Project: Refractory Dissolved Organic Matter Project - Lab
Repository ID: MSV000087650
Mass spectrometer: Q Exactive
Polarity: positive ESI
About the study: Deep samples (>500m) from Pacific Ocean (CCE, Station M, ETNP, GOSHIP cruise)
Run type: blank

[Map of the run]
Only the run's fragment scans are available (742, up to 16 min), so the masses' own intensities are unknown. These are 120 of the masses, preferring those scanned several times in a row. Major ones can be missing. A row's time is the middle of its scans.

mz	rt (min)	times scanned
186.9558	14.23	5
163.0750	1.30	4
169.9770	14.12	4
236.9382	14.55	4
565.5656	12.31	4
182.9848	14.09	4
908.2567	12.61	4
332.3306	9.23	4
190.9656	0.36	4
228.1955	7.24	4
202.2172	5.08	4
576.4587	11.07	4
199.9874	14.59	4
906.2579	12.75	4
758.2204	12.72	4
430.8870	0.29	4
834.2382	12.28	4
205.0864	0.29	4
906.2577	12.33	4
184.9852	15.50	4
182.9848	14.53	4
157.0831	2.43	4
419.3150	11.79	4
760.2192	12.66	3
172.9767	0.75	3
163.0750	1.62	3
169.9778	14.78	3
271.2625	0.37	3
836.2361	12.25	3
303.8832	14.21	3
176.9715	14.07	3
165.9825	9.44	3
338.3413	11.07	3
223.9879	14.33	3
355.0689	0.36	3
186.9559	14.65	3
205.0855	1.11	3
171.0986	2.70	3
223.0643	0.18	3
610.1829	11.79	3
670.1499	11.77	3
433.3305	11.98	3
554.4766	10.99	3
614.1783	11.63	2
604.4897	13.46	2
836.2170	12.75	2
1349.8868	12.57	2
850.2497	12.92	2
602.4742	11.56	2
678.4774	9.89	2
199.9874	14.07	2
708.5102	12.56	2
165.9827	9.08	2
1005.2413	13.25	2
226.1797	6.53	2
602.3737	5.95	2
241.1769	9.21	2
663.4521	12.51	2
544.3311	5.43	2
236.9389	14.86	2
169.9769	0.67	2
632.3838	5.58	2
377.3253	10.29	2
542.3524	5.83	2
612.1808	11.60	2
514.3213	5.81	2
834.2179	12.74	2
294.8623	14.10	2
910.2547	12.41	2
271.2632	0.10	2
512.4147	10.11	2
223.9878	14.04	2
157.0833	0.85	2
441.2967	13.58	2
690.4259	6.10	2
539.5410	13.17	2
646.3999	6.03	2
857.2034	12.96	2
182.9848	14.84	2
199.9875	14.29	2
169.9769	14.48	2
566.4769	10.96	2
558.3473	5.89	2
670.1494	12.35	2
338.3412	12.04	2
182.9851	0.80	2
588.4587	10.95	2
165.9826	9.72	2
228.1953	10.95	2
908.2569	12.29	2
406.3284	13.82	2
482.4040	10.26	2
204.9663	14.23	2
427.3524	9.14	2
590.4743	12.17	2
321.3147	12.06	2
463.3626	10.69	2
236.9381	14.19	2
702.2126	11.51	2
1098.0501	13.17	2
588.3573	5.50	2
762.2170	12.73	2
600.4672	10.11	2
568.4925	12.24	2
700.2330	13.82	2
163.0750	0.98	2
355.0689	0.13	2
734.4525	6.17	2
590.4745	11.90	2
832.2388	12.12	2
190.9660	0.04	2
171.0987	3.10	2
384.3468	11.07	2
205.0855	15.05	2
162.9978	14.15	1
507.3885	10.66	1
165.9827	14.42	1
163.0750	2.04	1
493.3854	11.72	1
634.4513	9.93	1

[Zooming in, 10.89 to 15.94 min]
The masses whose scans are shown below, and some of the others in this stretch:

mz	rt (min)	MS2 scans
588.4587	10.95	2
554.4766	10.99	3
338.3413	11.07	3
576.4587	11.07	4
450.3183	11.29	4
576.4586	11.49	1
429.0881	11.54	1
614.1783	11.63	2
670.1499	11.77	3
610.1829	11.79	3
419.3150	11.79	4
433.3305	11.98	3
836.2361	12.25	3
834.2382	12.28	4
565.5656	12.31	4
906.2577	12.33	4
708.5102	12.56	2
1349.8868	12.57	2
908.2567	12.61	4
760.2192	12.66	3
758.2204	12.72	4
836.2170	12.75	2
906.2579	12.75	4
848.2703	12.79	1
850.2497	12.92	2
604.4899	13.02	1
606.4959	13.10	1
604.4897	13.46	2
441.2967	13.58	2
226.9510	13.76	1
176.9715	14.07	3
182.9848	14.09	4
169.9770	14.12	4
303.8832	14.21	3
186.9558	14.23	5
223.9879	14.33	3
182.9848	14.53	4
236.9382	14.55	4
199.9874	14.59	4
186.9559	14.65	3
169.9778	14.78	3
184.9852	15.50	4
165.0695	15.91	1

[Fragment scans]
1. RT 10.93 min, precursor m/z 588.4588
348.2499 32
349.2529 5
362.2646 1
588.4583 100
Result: C34H63NNaO5+; most likely C34H63NO5 as [M+Na]+. No structure assigned. Likely class: Carboxylic acids and derivatives.

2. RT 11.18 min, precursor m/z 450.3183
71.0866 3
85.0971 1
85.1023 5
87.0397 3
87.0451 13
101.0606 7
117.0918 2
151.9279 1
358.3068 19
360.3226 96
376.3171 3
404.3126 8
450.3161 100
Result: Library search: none. Candidate ion formulas, none certain: C24H45NNaO5+ 0.12.

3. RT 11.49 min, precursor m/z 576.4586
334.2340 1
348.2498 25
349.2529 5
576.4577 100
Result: C33H63NNaO5+; most likely C33H63NO5 as [M+Na]+. No structure assigned. Likely class: Carboxylic acids and derivatives.
Ranked candidates for C33H63NO5 [M+Na]+:
  CC(C)CCCCCCCCCCCC(CC(=O)NCC(=O)O)OC(=O)CCCCCCCCCCC(C)C 19%
  2-(9-tetradecanoyloxyheptadecanoylamino)acetic acid, CCCCCCCCCCCCCC(=O)OC(CCCCCCCC)CCCCCCCC(=O)NCC(=O)O 9%
  CCCCCCCCCCCCCC(=O)OC(CCCCCCCCCCCC(C)C)CC(=O)NCC(=O)O 4%
  not listed 68%

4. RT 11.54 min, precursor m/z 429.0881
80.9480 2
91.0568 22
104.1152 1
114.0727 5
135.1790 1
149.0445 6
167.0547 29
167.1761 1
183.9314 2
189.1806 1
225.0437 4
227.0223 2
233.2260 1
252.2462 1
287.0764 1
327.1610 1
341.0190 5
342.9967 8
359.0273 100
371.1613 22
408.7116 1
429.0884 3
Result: Reads as siloxane background ion.

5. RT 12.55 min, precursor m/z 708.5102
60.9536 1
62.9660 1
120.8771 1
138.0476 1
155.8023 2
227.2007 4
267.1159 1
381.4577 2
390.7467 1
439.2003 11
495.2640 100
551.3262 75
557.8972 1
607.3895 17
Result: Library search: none. Candidate ion formulas, none certain: C44H71NO4P+ 0.23.

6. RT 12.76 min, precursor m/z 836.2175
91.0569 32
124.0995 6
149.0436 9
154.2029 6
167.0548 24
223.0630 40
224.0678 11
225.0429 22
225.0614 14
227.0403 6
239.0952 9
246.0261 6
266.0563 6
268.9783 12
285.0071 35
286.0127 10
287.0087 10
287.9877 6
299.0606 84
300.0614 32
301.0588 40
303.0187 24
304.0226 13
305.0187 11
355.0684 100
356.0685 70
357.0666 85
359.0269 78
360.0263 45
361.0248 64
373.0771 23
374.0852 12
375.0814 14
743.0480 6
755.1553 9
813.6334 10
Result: Reads as siloxane background ion.

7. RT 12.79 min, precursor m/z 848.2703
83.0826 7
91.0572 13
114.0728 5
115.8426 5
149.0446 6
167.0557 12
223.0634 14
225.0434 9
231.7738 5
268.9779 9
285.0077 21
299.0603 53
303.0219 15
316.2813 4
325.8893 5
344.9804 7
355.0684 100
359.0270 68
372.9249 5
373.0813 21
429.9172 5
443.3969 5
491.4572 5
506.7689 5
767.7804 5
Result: Reads as siloxane background ion.

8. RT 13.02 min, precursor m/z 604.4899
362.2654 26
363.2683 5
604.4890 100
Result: C35H67NNaO5+; most likely C35H67NO5 as [M+Na]+. No structure assigned. Likely class: Carboxylic acids and derivatives.
Ranked candidates for C35H67NO5 [M+Na]+:
  2-(9-pentadecanoyloxyoctadecanoylamino)acetic acid, CCCCCCCCCCCCCCC(=O)OC(CCCCCCCCC)CCCCCCCC(=O)NCC(=O)O 18%
  CCCCCCCCCCCCCCCC(CC(=O)NCC(=O)O)OC(=O)CCCCCCCCCCCC(C)C (in silico) 3%
  COC(=O)CNC(=O)CC(CCCCCCCCCCCC(C)C)OC(=O)CCCCCCCCCCCC(C)C (in silico) 3%
  CC(C)CCCCCCCCCCCCC(CC(=O)NCC(=O)O)OC(=O)CCCCCCCCCCCC(C)C (in silico) 3%
  not listed 73%

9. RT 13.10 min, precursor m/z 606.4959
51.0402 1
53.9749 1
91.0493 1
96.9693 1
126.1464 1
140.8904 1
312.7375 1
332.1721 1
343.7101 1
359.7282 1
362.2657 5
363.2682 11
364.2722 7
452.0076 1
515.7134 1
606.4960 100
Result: Ion formula probably C35H67NNaO5+. What was isolated is the M+2 isotope of that ion.

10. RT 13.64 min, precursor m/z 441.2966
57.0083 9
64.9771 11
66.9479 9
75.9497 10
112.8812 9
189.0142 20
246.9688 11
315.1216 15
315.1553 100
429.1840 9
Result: Assigned ions: 315.1553 C17H24NaO4+, 189.0142 C8H6NaO4+. Tentatively Diisononyl phthalate, CC(C)CCCCCCOC(=O)c1ccccc1C(=O)OCCCCCCC(C)C or a related isomer (C26H42O4, [M+Na]+). Likely class: Benzene and substituted derivatives.

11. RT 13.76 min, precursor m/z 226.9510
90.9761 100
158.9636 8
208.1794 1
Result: Reads as salt cluster ion. This scan alone may not settle the call.

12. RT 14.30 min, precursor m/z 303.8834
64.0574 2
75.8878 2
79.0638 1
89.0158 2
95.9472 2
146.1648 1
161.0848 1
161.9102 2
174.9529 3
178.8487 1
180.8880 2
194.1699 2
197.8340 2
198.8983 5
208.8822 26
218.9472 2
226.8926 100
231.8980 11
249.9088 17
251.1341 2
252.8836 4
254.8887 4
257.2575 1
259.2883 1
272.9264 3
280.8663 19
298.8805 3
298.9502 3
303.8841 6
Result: Reads as inorganic or metal-containing ion.

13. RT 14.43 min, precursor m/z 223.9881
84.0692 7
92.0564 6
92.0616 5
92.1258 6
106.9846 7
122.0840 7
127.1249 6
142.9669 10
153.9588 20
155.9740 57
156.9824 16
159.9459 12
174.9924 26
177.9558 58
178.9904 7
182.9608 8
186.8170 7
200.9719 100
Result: Reads as inorganic or metal-containing ion.

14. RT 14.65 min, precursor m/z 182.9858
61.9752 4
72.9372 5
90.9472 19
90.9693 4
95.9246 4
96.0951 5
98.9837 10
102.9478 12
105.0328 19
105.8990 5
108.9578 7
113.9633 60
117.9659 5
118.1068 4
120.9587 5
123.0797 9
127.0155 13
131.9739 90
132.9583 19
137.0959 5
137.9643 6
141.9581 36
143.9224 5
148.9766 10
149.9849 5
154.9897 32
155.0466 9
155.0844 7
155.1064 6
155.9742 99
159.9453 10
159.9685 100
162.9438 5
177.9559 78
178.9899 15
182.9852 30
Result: Reads as inorganic or metal-containing ion.

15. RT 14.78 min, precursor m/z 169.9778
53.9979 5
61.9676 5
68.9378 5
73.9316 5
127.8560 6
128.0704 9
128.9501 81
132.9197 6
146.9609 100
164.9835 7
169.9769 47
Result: Reads as inorganic or metal-containing ion.

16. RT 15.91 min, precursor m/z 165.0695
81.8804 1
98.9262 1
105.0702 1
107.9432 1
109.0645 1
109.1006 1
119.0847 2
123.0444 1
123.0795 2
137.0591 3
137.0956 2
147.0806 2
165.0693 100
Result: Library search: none. Formula: undetermined.

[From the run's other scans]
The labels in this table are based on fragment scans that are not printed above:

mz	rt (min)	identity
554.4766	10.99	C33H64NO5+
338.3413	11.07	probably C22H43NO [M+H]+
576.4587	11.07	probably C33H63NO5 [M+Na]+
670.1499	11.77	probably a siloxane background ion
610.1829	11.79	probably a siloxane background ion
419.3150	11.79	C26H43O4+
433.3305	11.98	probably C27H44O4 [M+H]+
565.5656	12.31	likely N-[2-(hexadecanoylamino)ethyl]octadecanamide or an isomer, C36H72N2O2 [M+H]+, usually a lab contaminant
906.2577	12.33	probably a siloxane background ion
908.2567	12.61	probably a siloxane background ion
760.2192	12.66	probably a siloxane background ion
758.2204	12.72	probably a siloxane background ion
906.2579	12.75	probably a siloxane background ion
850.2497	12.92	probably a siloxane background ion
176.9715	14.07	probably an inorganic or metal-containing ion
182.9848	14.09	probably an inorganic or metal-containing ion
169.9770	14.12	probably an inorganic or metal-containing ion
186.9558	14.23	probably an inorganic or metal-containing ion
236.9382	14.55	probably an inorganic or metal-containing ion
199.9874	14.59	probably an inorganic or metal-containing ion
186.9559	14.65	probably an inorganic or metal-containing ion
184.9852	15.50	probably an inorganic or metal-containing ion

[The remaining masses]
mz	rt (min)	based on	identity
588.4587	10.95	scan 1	probably C34H63NO5 [M+Na]+
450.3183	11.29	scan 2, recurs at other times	unlabelled (perhaps background, or a peak's tail)
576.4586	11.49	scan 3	probably C33H63NO5 [M+Na]+
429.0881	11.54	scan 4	probably a siloxane background ion
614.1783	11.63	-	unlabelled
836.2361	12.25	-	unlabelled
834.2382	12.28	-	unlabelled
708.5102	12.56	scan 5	unlabelled
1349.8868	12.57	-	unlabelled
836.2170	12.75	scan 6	probably a siloxane background ion
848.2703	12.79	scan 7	probably a siloxane background ion
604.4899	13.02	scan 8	probably C35H67NO5 [M+Na]+
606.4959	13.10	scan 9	perhaps an isotope peak of C35H67NNaO5+
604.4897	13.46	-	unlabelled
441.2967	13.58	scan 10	tentatively Diisononyl phthalate or an isomer, C26H42O4 [M+Na]+, usually a lab contaminant
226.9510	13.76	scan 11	probably a salt cluster ion
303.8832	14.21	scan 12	probably an inorganic or metal-containing ion
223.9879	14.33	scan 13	probably an inorganic or metal-containing ion
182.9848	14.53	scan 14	probably an inorganic or metal-containing ion
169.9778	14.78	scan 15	probably an inorganic or metal-containing ion
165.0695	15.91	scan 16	unlabelled